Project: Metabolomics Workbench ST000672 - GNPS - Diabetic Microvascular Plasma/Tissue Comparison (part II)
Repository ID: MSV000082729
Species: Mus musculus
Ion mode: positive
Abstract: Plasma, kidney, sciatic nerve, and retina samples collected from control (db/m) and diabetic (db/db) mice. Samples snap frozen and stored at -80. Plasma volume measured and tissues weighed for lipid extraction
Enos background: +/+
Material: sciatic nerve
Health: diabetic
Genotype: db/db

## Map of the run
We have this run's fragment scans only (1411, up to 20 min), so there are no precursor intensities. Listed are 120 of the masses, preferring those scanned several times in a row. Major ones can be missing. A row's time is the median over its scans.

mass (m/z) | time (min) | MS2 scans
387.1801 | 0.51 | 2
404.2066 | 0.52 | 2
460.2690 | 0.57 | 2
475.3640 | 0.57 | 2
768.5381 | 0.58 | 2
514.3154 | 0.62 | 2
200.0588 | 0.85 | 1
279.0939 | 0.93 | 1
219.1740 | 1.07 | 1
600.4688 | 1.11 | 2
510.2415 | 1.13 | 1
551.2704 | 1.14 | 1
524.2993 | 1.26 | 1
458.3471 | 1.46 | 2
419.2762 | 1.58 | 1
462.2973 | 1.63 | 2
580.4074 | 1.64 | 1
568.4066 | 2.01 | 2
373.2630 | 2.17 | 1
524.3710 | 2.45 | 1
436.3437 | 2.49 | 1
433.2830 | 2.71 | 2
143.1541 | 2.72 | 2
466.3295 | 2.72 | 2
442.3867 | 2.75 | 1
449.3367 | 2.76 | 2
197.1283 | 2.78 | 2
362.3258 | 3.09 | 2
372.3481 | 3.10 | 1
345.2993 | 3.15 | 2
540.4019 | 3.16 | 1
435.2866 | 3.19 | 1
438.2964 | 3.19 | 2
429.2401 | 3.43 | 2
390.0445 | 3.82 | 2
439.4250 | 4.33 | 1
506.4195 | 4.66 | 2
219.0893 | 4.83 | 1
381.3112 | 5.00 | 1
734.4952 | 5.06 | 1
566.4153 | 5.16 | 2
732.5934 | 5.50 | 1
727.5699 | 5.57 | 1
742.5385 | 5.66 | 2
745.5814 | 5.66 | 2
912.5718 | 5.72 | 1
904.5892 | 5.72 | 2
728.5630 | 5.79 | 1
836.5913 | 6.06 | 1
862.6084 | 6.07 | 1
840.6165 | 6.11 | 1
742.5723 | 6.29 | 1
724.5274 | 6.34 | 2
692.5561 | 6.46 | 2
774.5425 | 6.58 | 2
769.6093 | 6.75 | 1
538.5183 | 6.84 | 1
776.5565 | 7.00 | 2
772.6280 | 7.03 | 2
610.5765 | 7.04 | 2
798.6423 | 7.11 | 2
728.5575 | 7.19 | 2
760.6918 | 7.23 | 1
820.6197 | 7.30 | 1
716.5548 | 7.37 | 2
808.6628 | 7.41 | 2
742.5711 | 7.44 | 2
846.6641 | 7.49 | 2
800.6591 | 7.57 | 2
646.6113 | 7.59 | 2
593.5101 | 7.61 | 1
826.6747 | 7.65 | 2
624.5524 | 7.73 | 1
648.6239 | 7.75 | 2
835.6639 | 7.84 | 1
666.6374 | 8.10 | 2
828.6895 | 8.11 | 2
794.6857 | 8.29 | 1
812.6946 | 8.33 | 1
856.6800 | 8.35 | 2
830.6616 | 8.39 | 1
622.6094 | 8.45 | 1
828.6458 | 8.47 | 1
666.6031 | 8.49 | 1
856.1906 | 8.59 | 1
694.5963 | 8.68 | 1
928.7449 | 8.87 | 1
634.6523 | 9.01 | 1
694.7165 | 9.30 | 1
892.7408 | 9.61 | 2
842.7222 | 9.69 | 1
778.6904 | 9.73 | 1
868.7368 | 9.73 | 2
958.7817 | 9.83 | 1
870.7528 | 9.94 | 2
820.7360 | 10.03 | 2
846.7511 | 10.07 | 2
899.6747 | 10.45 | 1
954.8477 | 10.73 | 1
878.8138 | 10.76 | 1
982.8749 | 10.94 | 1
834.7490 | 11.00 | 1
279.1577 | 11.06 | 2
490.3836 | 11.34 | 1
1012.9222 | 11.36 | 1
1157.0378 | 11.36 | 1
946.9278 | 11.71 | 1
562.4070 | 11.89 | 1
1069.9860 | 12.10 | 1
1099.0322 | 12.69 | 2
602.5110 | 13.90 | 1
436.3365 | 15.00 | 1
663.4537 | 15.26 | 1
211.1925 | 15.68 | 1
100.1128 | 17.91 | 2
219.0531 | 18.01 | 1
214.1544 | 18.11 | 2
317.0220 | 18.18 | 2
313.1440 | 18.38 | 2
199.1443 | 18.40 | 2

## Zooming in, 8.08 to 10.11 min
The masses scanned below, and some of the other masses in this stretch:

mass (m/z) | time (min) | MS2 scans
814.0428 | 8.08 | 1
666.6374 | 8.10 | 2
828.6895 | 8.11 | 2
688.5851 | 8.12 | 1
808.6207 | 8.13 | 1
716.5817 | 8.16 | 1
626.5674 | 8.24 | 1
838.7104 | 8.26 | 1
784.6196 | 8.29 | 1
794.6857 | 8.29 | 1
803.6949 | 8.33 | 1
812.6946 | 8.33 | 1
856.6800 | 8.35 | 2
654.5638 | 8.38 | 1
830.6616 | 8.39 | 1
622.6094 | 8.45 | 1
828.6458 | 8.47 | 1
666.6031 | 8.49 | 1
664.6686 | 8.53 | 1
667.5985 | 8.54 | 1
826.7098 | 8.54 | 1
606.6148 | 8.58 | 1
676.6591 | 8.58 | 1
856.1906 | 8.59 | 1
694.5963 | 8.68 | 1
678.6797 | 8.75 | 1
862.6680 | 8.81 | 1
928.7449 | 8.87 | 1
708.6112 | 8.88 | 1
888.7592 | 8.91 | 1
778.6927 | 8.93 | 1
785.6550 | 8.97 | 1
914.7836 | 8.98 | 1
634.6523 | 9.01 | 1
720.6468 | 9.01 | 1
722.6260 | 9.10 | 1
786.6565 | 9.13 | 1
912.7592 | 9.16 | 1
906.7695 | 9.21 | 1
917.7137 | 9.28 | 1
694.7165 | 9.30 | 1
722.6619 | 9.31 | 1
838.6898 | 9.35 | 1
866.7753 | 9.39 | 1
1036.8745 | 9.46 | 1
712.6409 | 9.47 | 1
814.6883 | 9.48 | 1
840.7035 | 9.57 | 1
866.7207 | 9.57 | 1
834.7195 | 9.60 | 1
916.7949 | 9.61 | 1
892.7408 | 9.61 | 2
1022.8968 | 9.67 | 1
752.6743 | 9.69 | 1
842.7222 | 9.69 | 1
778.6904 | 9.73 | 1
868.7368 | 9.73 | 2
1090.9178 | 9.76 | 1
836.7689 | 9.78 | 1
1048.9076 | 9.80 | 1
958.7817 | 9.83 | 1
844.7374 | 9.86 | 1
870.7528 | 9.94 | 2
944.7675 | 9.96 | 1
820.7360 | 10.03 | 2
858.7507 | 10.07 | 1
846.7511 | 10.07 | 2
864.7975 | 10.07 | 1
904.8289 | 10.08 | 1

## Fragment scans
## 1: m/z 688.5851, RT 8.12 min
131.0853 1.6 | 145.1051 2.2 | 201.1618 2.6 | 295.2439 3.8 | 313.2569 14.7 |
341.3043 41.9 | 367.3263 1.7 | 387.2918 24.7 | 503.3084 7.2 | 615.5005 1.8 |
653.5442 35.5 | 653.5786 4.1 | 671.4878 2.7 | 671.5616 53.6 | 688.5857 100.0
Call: C43H78NO5+; most likely C43H74O5 as [M+NH4]+. No structure assigned. Confidence 0.98. Likely class: Glycerolipids.
Assigned peaks: m/z 295.2439 C22H31+; m/z 341.3043 C21H41O3+; m/z 387.2918 C25H39O3+; m/z 671.5616 C43H75O5+; m/z 688.5857 precursor

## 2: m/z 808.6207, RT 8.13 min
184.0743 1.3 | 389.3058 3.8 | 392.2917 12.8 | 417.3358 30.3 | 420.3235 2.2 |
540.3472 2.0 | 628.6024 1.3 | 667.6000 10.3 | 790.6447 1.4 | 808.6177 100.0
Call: C47H87NO7P+; most likely C47H86NO7P as [M+H]+. No structure assigned. Confidence 0.99. Likely class: Glycerophospholipids.
Assigned peaks: m/z 184.0743 C5H15NO4P+; m/z 389.3058 C25H41O3+; m/z 392.2917 C20H43NO4P+; m/z 417.3358 C27H45O3+; m/z 420.3235 C22H47NO4P+; m/z 540.3472 C29H51NO6P+; m/z 628.6024 C42H78NO2+; m/z 667.6000 C45H79O3+; m/z 808.6177 precursor

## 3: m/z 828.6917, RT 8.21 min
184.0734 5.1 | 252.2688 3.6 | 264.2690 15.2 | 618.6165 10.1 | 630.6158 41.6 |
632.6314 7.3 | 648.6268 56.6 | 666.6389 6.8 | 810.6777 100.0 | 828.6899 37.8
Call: Composition C48H94NO9+; not identified further.

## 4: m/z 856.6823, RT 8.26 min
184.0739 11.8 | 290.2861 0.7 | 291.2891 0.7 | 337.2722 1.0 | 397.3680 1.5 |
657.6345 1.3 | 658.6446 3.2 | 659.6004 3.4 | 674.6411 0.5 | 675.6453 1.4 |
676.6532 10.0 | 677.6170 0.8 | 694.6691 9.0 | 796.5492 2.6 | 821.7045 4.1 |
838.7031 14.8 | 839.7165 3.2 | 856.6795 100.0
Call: Tentative composition C49H95NO8P+. A better scan would help confirm this. Confidence 0.64.
Assigned peaks: m/z 184.0739 C5H15NO4P+; m/z 290.2861 C20H36N+; m/z 397.3680 C25H49O3+; m/z 659.6004 C43H79O4+; m/z 694.6691 C44H88NO4+; m/z 856.6795 precursor

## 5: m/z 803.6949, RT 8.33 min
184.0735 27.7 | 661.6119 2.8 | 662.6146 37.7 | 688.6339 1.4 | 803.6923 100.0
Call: [M+H]+ of SM 41:0;O2, C46H95N2O6P (rule-based lipid annotation). Sum composition; the individual chains are not resolved.
Assigned peaks: m/z 184.0735 C5H15NO4P+

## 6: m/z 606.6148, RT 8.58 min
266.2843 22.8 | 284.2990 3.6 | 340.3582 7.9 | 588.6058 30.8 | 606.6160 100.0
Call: Composition C40H80NO2+; not identified further. Confidence 1.00. Likely class: Sphingolipids.
Assigned peaks: m/z 266.2843 C18H36N+; m/z 340.3582 C22H46NO+; m/z 588.6058 C40H78NO+; m/z 606.6160 precursor

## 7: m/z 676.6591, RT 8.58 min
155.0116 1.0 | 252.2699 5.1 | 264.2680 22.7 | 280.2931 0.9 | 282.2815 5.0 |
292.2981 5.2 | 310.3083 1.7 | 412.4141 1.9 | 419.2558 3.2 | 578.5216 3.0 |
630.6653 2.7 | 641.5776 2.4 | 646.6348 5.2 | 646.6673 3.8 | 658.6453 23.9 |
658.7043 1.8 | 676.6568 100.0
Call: Level 3: Cer 18:1;O2/26:1 | C44H85NO3 | [M+H]+. Double-bond positions are not determined.
Assigned peaks: m/z 252.2699 C17H34N+; m/z 264.2680 C18H34N+; m/z 282.2815 C18H36NO+; m/z 412.4141 C26H54NO2+; m/z 676.6568 precursor

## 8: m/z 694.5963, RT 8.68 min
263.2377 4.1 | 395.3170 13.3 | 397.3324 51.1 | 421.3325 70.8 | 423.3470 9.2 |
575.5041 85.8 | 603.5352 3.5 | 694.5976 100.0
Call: C42H80NO6+; most likely C42H76O6 as [M+NH4]+. No structure assigned. Confidence 0.97. Likely class: Glycerolipids.
Assigned peaks: m/z 263.2377 C18H31O+; m/z 395.3170 C24H43O4+; m/z 397.3324 C24H45O4+; m/z 421.3325 C26H45O4+; m/z 423.3470 C26H47O4+; m/z 575.5041 C37H67O4+; m/z 603.5352 C39H71O4+; m/z 694.5976 precursor

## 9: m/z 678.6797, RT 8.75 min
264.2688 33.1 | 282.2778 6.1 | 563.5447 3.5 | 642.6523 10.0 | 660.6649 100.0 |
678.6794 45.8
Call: A weak lead: Cer 44:1;O2, C44H87NO3, [M+H]+. Confidence 0.57.
Assigned peaks: m/z 264.2688 C18H34N+; m/z 642.6523 C44H84NO+; m/z 660.6649 C44H86NO2+; m/z 678.6794 precursor

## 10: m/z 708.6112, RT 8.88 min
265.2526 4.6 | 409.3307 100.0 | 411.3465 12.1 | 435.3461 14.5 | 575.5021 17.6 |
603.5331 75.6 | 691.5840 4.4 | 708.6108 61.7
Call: C43H82NO6+; most likely C43H78O6 as [M+NH4]+. No structure assigned. Confidence 0.99. Likely class: Glycerolipids.
Assigned peaks: m/z 265.2526 C18H33O+; m/z 409.3307 C25H45O4+; m/z 411.3465 C25H47O4+; m/z 435.3461 C27H47O4+; m/z 575.5021 C37H67O4+; m/z 603.5331 C39H71O4+; m/z 708.6108 precursor

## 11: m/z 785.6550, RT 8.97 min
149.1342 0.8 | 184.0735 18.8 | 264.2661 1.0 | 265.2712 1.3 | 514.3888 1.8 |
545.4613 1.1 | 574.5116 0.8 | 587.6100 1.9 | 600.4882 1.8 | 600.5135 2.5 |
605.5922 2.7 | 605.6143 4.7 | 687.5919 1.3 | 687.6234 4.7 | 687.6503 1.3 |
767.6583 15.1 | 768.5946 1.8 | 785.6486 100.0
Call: [M+H]+ of SM 40:2;O2, C45H89N2O6P (rule-based lipid annotation).
Assigned peaks: m/z 184.0735 C5H15NO4P+; m/z 600.5135 C35H71NO4P+; m/z 785.6486 precursor

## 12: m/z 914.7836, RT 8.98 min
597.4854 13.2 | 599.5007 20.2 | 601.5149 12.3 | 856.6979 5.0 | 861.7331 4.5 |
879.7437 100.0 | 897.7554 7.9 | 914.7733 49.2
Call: C57H104NO7+; most likely C57H100O7 as [M+NH4]+. No structure assigned. Confidence 0.96. Likely class: Glycerolipids.
Assigned peaks: m/z 861.7331 C57H97O5+; m/z 879.7437 C57H99O6+; m/z 897.7554 C57H101O7+; m/z 914.7733 precursor

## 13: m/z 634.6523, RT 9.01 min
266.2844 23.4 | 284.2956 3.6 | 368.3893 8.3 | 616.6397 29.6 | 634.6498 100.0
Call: Composition C42H84NO2+; not identified further. Confidence 1.00.
Assigned peaks: m/z 266.2844 C18H36N+; m/z 284.2956 C18H38NO+; m/z 368.3893 C24H50NO+; m/z 616.6397 C42H82NO+; m/z 634.6498 precursor

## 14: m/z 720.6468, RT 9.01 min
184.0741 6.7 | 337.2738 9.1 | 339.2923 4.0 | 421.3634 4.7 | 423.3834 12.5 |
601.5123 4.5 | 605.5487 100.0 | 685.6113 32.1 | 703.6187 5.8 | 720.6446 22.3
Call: C45H86NO5+; most likely C45H82O5 as [M+NH4]+. No structure assigned. Confidence 0.93. Likely class: Glycerolipids.
Assigned peaks: m/z 337.2738 C21H37O3+; m/z 423.3834 C27H51O3+; m/z 605.5487 C39H73O4+; m/z 685.6113 C45H81O4+; m/z 720.6446 precursor

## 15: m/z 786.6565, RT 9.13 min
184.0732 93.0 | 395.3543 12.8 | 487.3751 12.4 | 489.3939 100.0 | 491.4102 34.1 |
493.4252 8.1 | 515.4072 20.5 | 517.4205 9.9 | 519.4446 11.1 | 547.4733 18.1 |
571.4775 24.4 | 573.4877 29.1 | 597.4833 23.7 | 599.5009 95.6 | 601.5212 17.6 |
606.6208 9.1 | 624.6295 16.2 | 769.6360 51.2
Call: triacylglycerol; TG 46:5; C49H84O6; [M+NH4]+. Only the total of carbons and double bonds is known.
Assigned peaks: m/z 395.3543 C25H47O3+; m/z 489.3939 C31H53O4+; m/z 491.4102 C31H55O4+; m/z 493.4252 C31H57O4+; m/z 519.4446 C33H59O4+; m/z 547.4733 C35H63O4+; m/z 573.4877 C37H65O4+; m/z 601.5212 C39H69O4+; m/z 606.6208 C40H80NO2+; m/z 624.6295 C40H82NO3+; m/z 769.6360 C49H85O6+

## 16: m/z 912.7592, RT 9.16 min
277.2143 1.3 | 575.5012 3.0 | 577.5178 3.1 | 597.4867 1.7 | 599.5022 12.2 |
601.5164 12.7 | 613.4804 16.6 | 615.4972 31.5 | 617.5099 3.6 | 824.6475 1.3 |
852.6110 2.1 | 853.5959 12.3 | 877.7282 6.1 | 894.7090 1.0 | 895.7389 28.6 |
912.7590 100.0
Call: Tentative: TG 54:6;O (C57H98O7, [M+NH4]+). Sum composition; the individual chains are not resolved.
Assigned peaks: m/z 613.4804 C39H65O5+; m/z 615.4972 C39H67O5+; m/z 895.7389 C57H99O7+; m/z 912.7590 precursor

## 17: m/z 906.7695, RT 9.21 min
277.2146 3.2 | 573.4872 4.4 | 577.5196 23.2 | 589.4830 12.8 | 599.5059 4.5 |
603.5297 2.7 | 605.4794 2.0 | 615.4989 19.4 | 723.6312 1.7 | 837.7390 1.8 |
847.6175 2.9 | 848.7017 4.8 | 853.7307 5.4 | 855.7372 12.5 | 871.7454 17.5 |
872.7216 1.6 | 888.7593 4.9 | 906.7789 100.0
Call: Composition C55H104NO8+; not identified further. Confidence 1.00. Likely class: Glycerolipids.
Assigned peaks: m/z 573.4872 C37H65O4+; m/z 577.5196 C37H69O4+; m/z 589.4830 C37H65O5+; m/z 605.4794 C37H65O6+; m/z 848.7017 C51H94NO8+; m/z 853.7307 C55H97O6+; m/z 855.7372 C54H97NO6+•; m/z 871.7454 C55H99O7+; m/z 906.7789 precursor

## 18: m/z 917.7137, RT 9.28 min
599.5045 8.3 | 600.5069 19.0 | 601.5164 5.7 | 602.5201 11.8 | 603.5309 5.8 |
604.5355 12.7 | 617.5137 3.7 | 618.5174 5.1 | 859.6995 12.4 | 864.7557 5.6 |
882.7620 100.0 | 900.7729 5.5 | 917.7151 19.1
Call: Tentative composition C57H98NaO7+. This ion alone may not settle the call.

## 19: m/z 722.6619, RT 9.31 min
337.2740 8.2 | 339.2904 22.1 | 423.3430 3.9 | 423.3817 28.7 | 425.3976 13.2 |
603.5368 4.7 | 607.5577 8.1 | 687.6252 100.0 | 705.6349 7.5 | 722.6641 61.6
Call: Level 3: DG 42:2 | C45H84O5 | [M+NH4]+. Only the total of carbons and double bonds is known.
Assigned peaks: m/z 337.2740 C21H37O3+; m/z 339.2904 C21H39O3+; m/z 425.3976 C27H53O3+; m/z 722.6641 precursor

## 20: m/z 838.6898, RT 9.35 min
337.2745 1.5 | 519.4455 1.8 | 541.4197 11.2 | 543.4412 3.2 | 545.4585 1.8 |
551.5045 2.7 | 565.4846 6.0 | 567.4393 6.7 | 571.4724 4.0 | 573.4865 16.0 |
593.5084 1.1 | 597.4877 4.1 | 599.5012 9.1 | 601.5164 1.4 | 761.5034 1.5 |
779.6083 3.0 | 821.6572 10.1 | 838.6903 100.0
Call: Composition C53H92NO6+; not identified further. Confidence 0.96. Likely class: Glycerolipids.
Assigned peaks: m/z 337.2745 C21H37O3+; m/z 519.4455 C36H57NO+•; m/z 543.4412 C35H59O4+; m/z 545.4585 C35H61O4+; m/z 551.5045 C35H67O4+; m/z 565.4846 C35H65O5+; m/z 567.4393 C37H59O4+; m/z 571.4724 C37H63O4+; m/z 573.4865 C37H65O4+; m/z 597.4877 C39H65O4+; m/z 599.5012 C39H67O4+; m/z 838.6903 precursor

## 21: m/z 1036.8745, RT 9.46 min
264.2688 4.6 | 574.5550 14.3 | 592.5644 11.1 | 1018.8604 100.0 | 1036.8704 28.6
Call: C62H118NO10+; most likely C62H117NO10 as [M+H]+. No structure assigned.

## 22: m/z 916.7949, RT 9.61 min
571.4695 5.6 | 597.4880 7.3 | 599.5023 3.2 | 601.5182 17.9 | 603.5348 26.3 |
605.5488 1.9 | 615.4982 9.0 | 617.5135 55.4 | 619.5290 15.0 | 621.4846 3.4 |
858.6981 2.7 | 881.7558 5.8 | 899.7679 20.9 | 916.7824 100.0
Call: C57H106NO7+; most likely C57H102O7 as [M+NH4]+. No structure assigned. Confidence 0.99. Likely class: Glycerolipids.
Assigned peaks: m/z 599.5023 C39H67O4+; m/z 601.5182 C39H69O4+; m/z 603.5348 C39H71O4+; m/z 615.4982 C39H67O5+; m/z 617.5135 C39H69O5+; m/z 619.5290 C39H71O5+; m/z 899.7679 C57H103O7+

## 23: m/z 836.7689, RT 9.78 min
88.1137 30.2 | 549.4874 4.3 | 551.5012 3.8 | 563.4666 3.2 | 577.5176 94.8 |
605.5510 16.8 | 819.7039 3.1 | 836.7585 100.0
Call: Composition C52H102NO6+; not identified further. Confidence 0.99. Likely class: Glycerolipids.
Assigned peaks: m/z 549.4874 C35H65O4+; m/z 577.5176 C37H69O4+; m/z 605.5510 C39H73O4+

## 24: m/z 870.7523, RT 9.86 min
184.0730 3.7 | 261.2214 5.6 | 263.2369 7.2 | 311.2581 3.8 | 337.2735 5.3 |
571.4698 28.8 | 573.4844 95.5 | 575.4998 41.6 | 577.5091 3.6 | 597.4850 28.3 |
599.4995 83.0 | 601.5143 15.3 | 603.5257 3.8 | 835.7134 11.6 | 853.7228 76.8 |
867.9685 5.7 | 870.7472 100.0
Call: Level 4: C55H100NO6+.
Assigned peaks: m/z 261.2214 C18H29O+; m/z 263.2369 C18H31O+; m/z 337.2735 C21H37O3+; m/z 870.7472 precursor

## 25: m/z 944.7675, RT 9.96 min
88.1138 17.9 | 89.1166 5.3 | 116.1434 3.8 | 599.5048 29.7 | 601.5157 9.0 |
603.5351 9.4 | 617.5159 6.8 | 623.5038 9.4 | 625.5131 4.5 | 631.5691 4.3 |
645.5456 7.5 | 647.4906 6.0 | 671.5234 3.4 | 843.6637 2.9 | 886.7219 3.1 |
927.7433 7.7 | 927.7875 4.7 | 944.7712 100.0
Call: Composition C61H102NO6+; not identified further. Confidence 0.97. Likely class: Glycerolipids.
Assigned peaks: m/z 599.5048 C39H67O4+; m/z 603.5351 C39H71O4+; m/z 617.5159 C39H69O5+; m/z 623.5038 C41H67O4+; m/z 631.5691 C41H75O4+; m/z 645.5456 C41H73O5+; m/z 647.4906 C42H65NO4+•; m/z 671.5234 C42H71O6+; m/z 927.7433 C61H99O6+; m/z 944.7712 precursor

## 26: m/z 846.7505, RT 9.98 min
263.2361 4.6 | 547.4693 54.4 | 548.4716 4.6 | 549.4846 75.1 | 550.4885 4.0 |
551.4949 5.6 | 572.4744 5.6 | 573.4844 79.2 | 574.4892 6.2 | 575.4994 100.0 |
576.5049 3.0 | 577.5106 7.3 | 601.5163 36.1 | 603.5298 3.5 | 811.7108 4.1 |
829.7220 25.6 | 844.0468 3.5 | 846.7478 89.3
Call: Level 4: C53H100NO6+.
Assigned peaks: m/z 263.2361 C18H31O+; m/z 846.7478 precursor

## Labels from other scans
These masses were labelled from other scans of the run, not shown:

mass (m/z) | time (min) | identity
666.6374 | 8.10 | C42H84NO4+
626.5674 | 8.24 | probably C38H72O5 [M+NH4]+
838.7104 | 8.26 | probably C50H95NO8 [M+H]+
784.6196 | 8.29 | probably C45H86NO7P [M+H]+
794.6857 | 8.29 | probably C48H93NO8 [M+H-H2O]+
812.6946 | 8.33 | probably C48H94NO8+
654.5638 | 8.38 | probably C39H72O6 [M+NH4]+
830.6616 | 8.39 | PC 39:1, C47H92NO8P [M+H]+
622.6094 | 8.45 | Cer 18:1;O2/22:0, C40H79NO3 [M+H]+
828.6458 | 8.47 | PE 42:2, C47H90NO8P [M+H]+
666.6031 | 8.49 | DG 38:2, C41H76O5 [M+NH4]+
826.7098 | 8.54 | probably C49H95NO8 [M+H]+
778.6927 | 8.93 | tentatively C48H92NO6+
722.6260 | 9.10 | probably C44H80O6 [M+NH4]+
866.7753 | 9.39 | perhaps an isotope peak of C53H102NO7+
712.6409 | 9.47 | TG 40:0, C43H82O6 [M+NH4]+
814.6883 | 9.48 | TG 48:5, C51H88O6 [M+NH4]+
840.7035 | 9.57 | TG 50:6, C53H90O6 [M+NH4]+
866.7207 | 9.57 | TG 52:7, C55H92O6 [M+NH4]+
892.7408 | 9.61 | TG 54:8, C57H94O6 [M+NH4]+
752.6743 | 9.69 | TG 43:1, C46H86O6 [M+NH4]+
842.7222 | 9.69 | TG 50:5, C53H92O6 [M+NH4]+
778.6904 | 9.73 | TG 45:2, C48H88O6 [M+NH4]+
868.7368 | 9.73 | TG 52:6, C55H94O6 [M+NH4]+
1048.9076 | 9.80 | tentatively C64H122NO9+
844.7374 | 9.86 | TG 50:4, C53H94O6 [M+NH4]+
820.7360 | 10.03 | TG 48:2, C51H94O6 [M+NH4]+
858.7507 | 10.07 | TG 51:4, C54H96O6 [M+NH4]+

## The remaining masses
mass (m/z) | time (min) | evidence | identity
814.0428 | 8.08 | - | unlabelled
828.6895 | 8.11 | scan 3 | probably C48H94NO9+
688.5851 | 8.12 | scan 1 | probably C43H74O5 [M+NH4]+
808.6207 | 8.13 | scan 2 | probably C47H86NO7P [M+H]+
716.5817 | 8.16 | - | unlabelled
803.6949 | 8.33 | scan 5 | SM 41:0;O2, C46H95N2O6P [M+H]+
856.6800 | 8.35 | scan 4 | tentatively C49H95NO8P+
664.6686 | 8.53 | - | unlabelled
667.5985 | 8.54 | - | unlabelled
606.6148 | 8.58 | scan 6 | C40H80NO2+
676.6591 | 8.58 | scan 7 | Cer 18:1;O2/26:1, C44H85NO3 [M+H]+
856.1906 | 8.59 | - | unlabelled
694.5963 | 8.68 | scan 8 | probably C42H76O6 [M+NH4]+
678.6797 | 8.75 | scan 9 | tentatively Cer 44:1;O2, C44H87NO3 [M+H]+
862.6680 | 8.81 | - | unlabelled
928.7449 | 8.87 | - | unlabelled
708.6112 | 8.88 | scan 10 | probably C43H78O6 [M+NH4]+
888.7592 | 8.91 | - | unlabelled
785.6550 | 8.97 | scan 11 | SM 40:2;O2, C45H89N2O6P [M+H]+
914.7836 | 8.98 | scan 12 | probably C57H100O7 [M+NH4]+
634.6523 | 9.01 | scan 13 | C42H84NO2+
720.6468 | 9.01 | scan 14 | probably C45H82O5 [M+NH4]+
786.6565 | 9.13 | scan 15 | TG 46:5, C49H84O6 [M+NH4]+
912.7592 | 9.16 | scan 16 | tentatively TG 54:6;O or an isomer, C57H98O7 [M+NH4]+
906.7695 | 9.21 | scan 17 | C55H104NO8+
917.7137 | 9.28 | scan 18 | tentatively C57H98NaO7+
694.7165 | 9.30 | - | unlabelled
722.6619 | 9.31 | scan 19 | DG 42:2, C45H84O5 [M+NH4]+
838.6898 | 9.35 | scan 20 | C53H92NO6+
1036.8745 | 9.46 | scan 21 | probably C62H117NO10 [M+H]+
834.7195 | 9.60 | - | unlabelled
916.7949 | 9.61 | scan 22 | probably C57H102O7 [M+NH4]+
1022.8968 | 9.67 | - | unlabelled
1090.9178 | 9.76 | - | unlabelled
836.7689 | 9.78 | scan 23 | C52H102NO6+
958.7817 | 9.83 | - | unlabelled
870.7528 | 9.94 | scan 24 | C55H100NO6+
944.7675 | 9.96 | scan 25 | C61H102NO6+
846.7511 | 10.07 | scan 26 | C53H100NO6+
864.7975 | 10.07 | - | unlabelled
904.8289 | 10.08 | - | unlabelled